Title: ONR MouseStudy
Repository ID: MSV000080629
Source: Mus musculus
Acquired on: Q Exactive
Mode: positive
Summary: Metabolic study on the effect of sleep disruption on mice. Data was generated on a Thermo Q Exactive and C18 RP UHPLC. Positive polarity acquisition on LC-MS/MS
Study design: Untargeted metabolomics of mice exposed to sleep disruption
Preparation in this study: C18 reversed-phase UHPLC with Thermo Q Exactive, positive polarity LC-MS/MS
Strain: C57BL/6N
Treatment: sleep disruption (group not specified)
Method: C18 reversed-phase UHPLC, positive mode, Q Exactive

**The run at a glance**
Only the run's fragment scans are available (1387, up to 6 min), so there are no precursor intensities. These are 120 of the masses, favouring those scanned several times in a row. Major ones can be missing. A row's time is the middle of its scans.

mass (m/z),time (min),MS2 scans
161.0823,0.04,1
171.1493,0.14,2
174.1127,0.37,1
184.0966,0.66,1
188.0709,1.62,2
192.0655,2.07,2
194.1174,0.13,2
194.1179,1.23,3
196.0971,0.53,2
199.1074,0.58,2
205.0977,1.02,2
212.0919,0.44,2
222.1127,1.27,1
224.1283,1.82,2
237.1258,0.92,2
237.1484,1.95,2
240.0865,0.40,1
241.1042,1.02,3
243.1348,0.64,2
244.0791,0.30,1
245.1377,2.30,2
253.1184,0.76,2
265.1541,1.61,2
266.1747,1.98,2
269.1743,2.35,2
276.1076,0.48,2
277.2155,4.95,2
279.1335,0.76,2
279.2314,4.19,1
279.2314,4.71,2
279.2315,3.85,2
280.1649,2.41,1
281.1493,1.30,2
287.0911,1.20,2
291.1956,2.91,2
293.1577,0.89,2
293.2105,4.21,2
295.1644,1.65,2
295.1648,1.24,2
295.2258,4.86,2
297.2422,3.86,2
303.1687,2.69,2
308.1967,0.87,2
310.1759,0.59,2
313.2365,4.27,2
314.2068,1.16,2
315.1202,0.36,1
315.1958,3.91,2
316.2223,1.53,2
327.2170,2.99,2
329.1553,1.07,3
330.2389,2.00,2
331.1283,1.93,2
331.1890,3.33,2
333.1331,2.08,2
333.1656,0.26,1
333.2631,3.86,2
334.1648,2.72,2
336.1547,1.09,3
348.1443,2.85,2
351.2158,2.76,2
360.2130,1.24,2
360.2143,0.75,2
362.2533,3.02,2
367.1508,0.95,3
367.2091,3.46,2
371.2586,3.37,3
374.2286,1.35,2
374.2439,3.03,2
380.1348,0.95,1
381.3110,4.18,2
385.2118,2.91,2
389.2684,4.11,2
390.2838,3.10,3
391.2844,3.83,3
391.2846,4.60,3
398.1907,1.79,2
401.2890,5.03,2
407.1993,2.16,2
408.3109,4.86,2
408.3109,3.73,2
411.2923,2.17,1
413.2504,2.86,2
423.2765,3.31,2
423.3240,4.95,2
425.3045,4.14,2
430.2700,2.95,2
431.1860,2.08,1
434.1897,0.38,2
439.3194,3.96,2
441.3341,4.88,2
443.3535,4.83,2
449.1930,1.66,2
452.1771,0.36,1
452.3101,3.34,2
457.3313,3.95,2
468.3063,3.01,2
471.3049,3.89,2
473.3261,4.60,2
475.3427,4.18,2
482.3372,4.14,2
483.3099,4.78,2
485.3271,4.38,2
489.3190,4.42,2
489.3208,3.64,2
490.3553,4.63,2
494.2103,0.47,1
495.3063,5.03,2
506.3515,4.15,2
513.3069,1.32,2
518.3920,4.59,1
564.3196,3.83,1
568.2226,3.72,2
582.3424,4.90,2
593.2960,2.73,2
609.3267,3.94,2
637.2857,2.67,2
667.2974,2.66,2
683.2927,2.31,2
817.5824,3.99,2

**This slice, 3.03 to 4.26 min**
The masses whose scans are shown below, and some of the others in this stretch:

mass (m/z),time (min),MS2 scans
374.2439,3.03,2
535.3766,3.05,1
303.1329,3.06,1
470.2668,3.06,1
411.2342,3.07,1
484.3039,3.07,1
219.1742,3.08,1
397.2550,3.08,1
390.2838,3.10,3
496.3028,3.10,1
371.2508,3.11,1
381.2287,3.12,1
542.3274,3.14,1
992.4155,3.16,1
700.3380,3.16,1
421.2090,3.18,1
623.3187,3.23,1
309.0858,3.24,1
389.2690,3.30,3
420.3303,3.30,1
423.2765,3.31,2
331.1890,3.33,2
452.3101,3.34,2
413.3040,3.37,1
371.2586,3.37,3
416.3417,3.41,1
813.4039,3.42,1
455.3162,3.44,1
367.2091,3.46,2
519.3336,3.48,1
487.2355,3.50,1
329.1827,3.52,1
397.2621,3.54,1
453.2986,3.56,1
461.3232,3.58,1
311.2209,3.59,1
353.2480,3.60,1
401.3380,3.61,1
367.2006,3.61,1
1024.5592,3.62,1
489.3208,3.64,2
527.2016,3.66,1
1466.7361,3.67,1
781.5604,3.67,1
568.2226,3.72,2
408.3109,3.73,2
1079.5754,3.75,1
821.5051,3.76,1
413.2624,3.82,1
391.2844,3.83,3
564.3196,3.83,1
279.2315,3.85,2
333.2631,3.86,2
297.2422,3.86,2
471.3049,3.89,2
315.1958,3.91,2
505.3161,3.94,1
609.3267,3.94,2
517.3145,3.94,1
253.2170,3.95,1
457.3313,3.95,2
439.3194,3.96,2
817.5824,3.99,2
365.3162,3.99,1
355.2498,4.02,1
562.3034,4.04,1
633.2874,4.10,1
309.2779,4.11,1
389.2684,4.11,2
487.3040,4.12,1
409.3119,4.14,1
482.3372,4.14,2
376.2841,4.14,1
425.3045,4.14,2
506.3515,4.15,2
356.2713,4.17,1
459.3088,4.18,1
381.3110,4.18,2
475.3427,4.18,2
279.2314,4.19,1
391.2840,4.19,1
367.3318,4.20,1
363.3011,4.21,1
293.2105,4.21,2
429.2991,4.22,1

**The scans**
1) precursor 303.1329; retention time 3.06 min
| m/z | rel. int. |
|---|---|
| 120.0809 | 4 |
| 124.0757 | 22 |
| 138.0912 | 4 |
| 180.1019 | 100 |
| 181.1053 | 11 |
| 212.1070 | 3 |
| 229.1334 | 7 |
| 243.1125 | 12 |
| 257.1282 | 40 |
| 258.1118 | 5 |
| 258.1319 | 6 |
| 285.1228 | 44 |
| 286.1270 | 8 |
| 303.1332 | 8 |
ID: Mass differences fit H2O to 285.1228, CH2O2 to 257.1282, C2H4O2 to 243.1125. C16H19N2O4+; most likely C16H18N2O4 as [M+H]+. No structure assigned.
Possible structures for C16H18N2O4 [M+H]+ (probability):
- C=CC1=C(C)C(=CC2=C(C)C(CCC(=O)O)C(=O)N2)NC1=O, p=0.17
- not listed, p=0.83

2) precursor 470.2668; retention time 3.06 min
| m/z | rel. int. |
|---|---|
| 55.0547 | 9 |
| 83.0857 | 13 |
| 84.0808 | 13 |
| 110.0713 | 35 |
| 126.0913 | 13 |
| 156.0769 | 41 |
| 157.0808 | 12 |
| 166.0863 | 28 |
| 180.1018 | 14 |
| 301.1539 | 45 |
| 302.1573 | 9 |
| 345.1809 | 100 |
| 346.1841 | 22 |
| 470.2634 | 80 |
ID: Small ions: 84.0808 C5H10N+, 83.0857 C6H11+, 55.0547 C4H7+. No formula scored well. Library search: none.

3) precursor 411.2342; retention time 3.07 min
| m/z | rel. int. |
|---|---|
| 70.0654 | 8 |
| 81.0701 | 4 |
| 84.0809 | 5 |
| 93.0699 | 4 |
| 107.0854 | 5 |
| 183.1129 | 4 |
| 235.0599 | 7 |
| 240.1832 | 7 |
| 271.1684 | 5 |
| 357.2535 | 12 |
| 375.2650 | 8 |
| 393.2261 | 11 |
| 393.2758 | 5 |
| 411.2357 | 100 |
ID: Small ions: 107.0854 C8H11+, 93.0699 C7H9+, 84.0809 C5H10N+, 81.0701 C6H9+, 70.0654 C4H8N+. Commonly read as 84.0809 (lysine or pipecolate immonium), 70.0654 (proline immonium), though other structures fit. No formula scored well. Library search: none.

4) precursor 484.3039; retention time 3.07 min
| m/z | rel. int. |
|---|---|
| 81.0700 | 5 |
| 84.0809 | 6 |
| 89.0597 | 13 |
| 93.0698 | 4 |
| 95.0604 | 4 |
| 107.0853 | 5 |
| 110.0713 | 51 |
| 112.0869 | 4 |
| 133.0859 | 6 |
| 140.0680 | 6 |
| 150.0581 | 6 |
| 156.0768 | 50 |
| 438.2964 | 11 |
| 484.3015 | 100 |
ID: C24H42N3O7+; most likely C24H41N3O7 as [M+H]+. No structure assigned. This scan alone may not settle the call.

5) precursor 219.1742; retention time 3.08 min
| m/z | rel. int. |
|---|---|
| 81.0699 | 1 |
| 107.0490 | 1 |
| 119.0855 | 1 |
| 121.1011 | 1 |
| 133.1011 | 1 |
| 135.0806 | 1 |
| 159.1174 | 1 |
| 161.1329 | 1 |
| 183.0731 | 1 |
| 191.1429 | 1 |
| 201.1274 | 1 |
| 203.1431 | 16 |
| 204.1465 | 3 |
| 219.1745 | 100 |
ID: Assigned ions: 203.1431 C14H19O+, 161.1329 C12H17+, 159.1174 C12H15+, 119.0855 C9H11+, 107.0490 C7H7O+, 81.0699 C6H9+. Ion formula probably C15H23O+.
Possible structures for C15H22O [M+H]+ (probability):
- 3,5-Di-tert-butylbenzaldehyde, CC(C)(C)c1cc(C=O)cc(C(C)(C)C)c1, p=0.38
- not listed, p=0.62

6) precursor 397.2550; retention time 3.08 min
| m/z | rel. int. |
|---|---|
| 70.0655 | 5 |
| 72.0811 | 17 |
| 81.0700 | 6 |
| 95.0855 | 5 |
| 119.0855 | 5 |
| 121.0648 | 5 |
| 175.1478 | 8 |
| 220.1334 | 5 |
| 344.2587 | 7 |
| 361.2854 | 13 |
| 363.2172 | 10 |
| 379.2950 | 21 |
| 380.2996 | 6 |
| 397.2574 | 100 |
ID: Small ions: 119.0855 C9H11+, 95.0855 C7H11+, 81.0700 C6H9+, 72.0811 C4H10N+, 70.0655 C4H8N+. Commonly read as 70.0655 (proline immonium), though other structures fit. No formula scored well. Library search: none.

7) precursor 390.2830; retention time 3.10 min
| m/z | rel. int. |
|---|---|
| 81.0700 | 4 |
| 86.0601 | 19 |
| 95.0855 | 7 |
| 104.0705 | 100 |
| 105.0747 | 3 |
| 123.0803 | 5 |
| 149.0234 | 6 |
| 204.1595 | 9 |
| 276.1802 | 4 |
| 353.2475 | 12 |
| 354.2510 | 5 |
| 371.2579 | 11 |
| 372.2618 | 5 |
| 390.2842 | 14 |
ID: Ion formula probably C20H40NO6+. This scan alone may not settle the call.

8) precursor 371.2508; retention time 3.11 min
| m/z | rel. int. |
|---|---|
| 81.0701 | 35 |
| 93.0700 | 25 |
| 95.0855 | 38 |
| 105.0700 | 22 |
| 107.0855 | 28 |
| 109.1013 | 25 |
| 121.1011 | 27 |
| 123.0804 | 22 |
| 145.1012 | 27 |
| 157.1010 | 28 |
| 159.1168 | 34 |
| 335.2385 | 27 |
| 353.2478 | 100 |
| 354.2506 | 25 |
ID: Small ions: 159.1168 C12H15+, 157.1010 C12H13+, 107.0855 C8H11+, 95.0855 C7H11+, 81.0701 C6H9+. No formula scored well. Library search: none.

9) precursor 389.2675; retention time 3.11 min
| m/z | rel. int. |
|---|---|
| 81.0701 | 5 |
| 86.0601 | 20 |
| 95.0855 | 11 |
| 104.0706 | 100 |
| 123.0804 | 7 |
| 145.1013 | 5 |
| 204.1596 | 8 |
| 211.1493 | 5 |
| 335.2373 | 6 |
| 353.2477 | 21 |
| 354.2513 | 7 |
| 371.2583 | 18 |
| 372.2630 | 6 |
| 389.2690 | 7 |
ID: Mass differences fit H2O to 371.2583, 2 H2O to 353.2477. Ion formula probably C24H37O4+. This scan alone may not settle the call. Some main peaks are unassigned, so the spectrum may be mixed.

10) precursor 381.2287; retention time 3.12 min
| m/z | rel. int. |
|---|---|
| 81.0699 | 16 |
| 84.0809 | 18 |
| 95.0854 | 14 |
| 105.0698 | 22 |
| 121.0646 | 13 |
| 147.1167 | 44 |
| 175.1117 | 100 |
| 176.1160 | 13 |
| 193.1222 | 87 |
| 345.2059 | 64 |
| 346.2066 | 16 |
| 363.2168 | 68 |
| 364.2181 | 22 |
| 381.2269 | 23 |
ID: Small ions: 147.1167 C11H15+, 105.0698 C8H9+, 95.0854 C7H11+, 84.0809 C5H10N+, 81.0699 C6H9+. Commonly read as 84.0809 (lysine or pipecolate immonium), though other structures fit. Tentative formulas, best first: C22H29N4O2+, score 0.61. The first would be C22H28N4O2 as [M+H]+. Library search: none.

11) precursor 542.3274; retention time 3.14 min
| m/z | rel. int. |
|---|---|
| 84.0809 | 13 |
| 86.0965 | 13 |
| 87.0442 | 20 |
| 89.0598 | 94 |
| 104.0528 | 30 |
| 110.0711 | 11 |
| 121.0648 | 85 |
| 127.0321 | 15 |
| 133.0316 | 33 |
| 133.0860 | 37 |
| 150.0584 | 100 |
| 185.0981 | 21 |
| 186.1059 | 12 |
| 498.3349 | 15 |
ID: Small ions: 110.0711 C5H8N3+, 89.0598 C4H9O2+, 87.0442 C4H7O2+, 86.0965 C5H12N+, 84.0809 C5H10N+. Commonly read as 89.0598 (polyethylene glycol unit), though other structures fit. No formula scored well. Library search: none.

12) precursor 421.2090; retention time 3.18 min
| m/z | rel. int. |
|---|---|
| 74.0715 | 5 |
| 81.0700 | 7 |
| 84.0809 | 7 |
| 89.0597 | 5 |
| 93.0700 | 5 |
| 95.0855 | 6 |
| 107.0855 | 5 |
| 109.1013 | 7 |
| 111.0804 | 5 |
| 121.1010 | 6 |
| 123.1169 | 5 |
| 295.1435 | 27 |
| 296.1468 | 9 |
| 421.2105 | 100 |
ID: C23H30N2NaO4+; most likely C23H30N2O4 as [M+Na]+. No structure assigned. Another ion of the same compound would help confirm this.

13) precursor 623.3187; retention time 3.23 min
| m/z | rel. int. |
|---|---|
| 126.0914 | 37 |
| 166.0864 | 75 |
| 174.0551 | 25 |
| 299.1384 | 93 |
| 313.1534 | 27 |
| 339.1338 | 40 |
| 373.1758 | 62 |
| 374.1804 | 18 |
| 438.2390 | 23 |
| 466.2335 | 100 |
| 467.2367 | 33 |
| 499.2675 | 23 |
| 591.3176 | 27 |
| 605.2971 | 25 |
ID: No formula scored well. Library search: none.

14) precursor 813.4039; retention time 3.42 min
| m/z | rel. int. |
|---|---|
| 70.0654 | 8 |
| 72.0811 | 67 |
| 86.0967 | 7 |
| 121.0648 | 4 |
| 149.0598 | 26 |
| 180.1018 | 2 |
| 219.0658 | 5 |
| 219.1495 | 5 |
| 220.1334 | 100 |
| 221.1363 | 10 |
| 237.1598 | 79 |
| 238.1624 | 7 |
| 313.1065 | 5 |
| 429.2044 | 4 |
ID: Small ions: 86.0967 C5H12N+, 72.0811 C4H10N+, 70.0654 C4H8N+. No formula scored well. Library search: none.

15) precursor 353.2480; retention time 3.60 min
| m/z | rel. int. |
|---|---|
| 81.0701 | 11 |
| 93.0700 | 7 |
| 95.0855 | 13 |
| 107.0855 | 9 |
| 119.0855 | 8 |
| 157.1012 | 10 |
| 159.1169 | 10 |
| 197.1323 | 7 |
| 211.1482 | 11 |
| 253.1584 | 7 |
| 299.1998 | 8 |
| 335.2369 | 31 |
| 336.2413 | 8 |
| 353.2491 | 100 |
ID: Ion formula probably C24H33O2+.

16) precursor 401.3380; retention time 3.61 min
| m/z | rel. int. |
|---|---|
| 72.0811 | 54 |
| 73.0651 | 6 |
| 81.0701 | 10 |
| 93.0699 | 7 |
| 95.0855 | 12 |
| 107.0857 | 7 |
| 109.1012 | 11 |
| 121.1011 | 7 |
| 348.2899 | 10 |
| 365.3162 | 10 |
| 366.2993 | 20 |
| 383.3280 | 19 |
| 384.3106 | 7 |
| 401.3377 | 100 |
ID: Peaks explained: 383.3280 C22H43N2O3+, 366.2993 C22H40NO3+, 72.0811 C4H10N+. C22H45N2O4+; most likely C22H44N2O4 as [M+H]+. No structure assigned.

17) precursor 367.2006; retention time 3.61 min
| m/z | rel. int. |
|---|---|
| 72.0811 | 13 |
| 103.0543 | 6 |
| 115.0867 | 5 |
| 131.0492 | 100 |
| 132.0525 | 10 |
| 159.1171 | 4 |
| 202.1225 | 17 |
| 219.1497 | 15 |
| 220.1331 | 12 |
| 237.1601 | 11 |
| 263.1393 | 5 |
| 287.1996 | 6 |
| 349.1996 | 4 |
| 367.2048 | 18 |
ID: C22H27N2O3+; most likely C22H26N2O3 as [M+H]+. No structure assigned.
Possible structures for C22H26N2O3 [M+H]+ (probability):
- O=C(C=Cc1ccccc1)NCCCCNC(=O)CCc1ccc(O)cc1 (in silico), p=0.13
- O=C(C=Cc1ccccc1)NCCCCNC(=O)C(O)Cc1ccccc1 (in silico), p=0.05
- not listed, p=0.82

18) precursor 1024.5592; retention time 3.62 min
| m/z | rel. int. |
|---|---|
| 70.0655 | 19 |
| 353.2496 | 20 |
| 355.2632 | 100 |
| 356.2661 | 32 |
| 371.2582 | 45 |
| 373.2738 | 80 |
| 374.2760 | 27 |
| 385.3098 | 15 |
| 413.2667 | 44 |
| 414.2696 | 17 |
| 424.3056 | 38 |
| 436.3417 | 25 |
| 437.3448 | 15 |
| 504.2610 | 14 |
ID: Ion formula probably C47H78N9O16+. Another ion of the same compound would help confirm this.

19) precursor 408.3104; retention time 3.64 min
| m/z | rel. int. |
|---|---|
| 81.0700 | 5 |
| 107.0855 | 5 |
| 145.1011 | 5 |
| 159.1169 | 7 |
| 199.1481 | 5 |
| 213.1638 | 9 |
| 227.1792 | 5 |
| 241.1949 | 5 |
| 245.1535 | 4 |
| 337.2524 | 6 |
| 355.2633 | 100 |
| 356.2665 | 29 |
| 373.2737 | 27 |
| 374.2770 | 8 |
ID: Mass differences fit H2O + NH3 to 373.2737. [M+NH4]+ of C24H38O4; a weak lead is 7alpha-hydroxy-3-oxo-5beta-cholan-24-oate, CC(CCC(=O)O)C1CCC2C3C(O)CC4CC(=O)CCC4(C)C3CCC12C or something close to it. Class: Steroids and steroid derivatives.

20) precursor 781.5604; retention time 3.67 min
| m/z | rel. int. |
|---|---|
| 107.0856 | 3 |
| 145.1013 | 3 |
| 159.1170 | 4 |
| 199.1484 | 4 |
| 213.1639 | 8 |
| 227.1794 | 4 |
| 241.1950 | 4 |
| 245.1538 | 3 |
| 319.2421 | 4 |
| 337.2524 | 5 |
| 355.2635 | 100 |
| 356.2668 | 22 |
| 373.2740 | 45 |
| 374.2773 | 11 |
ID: Comes out with scan 19, and together they fit one molecule, C24H38O4, as [M+NH4]+ there and [2M+H]+ here. So this ion is probably C48H77O8+.

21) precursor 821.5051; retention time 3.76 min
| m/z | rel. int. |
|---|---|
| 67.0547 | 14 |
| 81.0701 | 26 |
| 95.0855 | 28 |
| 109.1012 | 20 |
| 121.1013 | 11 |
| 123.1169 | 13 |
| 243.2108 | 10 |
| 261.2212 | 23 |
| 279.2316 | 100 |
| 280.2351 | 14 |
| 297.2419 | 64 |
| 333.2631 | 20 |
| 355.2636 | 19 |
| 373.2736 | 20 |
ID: Small ions: 123.1169 C9H15+, 109.1012 C8H13+, 95.0855 C7H11+, 81.0701 C6H9+, 67.0547 C5H7+. No formula scored well. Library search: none.

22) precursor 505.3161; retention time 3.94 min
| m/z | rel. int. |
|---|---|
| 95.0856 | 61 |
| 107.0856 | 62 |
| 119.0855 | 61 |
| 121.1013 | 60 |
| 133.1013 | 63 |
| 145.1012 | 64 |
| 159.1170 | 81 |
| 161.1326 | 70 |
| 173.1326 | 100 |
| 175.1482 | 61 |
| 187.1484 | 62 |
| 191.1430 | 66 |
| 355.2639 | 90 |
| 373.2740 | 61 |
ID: Fragment formulas: 355.2639 C24H35O2+, 173.1326 C13H17+, 161.1326 C12H17+, 159.1170 C12H15+. C29H45O7+; most likely C29H44O7 as [M+H]+. No structure assigned.

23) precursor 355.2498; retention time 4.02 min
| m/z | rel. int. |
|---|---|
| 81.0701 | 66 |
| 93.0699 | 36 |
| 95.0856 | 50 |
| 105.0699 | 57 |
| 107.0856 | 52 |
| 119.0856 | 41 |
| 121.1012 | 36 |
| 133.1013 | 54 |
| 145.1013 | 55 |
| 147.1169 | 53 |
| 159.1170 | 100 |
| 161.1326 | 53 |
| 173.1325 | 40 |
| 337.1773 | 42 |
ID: C20H34O5, [M+H]+: C(=O)(O)C1=CCCC2C1(CO)CCC(C)C2(C)CCC(CO)CCO or an isomer (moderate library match).

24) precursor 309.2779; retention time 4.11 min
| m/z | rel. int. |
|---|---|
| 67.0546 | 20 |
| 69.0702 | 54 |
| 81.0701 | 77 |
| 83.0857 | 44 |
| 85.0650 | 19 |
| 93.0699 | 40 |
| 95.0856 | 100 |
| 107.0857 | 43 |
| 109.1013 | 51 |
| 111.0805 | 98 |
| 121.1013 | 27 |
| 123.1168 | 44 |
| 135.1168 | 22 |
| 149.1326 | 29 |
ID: Ion formula C20H37O2+; adduct and structure open. Class: Fatty Acyls.

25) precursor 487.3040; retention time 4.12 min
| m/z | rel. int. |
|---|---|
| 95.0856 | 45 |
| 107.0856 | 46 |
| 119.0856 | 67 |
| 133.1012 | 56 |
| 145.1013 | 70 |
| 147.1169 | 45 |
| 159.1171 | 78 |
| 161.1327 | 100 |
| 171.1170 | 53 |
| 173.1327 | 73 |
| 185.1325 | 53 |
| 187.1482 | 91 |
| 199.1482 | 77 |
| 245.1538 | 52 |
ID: Peaks explained: 199.1482 C15H19+, 187.1482 C14H19+, 161.1327 C12H17+, 159.1171 C12H15+. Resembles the [M+H]+ spectrum of ilexgeninA (CC1CCC2(C(=O)O)CCC3(C)C(=CCC4C5(C)CCC(O)C(C)(C(=O)O)C5CCC43C)C2C1(C)O, m/z 503.3367); the precursor differs by -CH4. So [M+H]+ of C29H42O6. Treat the relationship as a lead only.

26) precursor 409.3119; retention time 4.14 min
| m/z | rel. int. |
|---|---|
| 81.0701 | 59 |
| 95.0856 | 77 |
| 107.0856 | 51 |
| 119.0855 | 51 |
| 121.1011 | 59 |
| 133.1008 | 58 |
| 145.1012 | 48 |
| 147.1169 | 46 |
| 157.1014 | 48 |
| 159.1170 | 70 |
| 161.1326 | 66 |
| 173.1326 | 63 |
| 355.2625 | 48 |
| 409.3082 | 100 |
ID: Fragments: 159.1170 C12H15+, 95.0856 C7H11+. Ion formula C28H41O2+; adduct and structure open.

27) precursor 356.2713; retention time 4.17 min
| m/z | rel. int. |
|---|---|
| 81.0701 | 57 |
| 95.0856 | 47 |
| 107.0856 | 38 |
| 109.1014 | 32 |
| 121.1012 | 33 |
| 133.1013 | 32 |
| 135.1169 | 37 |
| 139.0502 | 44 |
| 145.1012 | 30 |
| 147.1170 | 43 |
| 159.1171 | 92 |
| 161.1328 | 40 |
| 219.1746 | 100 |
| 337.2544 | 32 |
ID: Small ions: 159.1171 C12H15+, 147.1170 C11H15+, 139.0502 C6H7N2O2+, 95.0856 C7H11+, 81.0701 C6H9+. No formula scored well. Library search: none.

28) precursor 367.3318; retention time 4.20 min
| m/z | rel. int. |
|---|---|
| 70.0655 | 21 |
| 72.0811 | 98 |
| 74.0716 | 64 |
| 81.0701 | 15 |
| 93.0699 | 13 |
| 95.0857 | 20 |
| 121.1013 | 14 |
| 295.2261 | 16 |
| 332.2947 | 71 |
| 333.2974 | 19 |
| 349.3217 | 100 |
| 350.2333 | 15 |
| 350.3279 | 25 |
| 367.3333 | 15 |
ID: Fragments: 349.3217 C22H41N2O+, 332.2947 C22H38NO+, 95.0857 C7H11+, 81.0701 C6H9+, 72.0811 C4H10N+, 70.0655 C4H8N+. Ion formula C22H43N2O2+; adduct and structure open.

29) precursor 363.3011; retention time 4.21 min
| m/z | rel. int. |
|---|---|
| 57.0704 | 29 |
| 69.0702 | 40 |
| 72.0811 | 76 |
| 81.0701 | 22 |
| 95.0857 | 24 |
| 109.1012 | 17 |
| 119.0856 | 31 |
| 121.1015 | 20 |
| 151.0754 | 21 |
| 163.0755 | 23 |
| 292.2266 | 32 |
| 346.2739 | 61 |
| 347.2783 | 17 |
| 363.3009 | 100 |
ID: Ion formula probably C22H39N2O2+.

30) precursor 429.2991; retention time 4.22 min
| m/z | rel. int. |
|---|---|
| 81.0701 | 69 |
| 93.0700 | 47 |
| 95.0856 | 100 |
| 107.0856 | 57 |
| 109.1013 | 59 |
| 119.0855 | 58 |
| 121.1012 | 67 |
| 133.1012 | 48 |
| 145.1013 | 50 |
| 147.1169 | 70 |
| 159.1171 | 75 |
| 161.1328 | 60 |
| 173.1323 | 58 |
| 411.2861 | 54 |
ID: Ion formula C27H41O4+; adduct and structure open.

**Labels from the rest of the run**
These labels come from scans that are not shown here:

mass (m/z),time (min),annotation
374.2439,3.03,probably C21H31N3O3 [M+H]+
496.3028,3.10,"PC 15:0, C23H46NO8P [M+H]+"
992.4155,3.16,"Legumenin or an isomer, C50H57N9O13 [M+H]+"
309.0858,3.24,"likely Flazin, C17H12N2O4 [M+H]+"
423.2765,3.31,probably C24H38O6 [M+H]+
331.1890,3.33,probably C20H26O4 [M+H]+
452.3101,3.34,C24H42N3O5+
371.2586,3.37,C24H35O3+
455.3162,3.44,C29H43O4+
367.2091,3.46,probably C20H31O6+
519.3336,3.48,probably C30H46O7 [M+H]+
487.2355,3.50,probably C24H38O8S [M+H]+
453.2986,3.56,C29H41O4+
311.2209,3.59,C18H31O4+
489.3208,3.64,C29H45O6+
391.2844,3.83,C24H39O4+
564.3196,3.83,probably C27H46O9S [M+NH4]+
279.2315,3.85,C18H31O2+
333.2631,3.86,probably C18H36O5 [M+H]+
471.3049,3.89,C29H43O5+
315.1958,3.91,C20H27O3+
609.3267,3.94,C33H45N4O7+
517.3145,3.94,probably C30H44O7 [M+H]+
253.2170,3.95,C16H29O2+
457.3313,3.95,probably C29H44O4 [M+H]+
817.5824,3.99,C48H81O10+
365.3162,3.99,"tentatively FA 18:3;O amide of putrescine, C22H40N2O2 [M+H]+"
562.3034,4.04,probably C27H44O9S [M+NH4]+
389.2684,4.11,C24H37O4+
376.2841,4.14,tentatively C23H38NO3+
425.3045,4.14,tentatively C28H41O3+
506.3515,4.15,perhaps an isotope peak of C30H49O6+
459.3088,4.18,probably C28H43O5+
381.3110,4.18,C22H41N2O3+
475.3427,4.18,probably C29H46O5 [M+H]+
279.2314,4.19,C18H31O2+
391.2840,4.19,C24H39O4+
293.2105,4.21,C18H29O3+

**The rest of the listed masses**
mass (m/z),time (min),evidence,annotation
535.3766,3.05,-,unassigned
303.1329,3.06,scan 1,probably C16H18N2O4 [M+H]+
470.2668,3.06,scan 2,unassigned
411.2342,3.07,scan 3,unassigned
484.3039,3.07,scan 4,probably C24H41N3O7 [M+H]+
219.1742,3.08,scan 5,tentatively C15H23O+
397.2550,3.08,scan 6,unassigned
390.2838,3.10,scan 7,tentatively C20H40NO6+
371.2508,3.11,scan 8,unassigned
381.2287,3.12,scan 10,unassigned
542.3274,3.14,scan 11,unassigned
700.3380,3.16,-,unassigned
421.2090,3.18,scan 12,probably C23H30N2O4 [M+Na]+
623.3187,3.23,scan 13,unassigned
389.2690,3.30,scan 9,tentatively C24H37O4+ (the spectrum may be mixed)
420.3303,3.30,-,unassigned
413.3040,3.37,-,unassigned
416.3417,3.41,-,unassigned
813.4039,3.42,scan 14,unassigned
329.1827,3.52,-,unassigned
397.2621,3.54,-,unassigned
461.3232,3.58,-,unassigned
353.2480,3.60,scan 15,tentatively C24H33O2+
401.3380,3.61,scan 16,probably C22H44N2O4 [M+H]+
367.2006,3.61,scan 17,probably C22H26N2O3 [M+H]+
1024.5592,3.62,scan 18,tentatively C47H78N9O16+
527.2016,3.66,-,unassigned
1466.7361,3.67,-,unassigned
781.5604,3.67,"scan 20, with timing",probably [2M+H]+ of the molecule that gives 408.3109 (tentatively 7alpha-hydroxy-3-oxo-5beta-cholan-24-oate or an isomer)
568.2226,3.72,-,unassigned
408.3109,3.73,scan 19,"tentatively 7alpha-hydroxy-3-oxo-5beta-cholan-24-oate or an isomer, C24H38O4 [M+NH4]+"
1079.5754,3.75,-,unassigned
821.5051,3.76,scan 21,unassigned
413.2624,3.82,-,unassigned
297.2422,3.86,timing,probably [M+H-2H2O]+ of the molecule that gives 333.2631 (C18H36O5)
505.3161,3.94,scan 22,probably C29H44O7 [M+H]+
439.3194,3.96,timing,probably [M+H-H2O]+ of the molecule that gives 457.3313 (C29H44O4)
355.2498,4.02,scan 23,"tentatively CC1CCC2(CO)C(C(=O)O)=CCCC2C1(C)CCC(CO)CCO or an isomer, C20H34O5 [M+H]+"
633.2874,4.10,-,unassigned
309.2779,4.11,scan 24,C20H37O2+
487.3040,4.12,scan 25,probably C29H42O6 [M+H]+
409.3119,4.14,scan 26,C28H41O2+
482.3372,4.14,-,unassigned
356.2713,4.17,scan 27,unassigned
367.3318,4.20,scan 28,C22H43N2O2+
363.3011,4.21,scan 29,tentatively C22H39N2O2+
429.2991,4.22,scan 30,C27H41O4+

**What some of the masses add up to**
- At 3.73 min, 2 masses probably come from one molecule, tentatively 7alpha-hydroxy-3-oxo-5beta-cholan-24-oate or an isomer (C24H38O4): 408.3109 [M+NH4]+ and 781.5604 [2M+H]+.
- At 3.86 min, 2 masses probably come from one molecule, C18H36O5: 333.2631 [M+H]+ and 297.2422 [M+H-2H2O]+.
- At 3.95 min, 2 masses probably come from one molecule, C29H44O4: 457.3313 [M+H]+ and 439.3194 [M+H-H2O]+.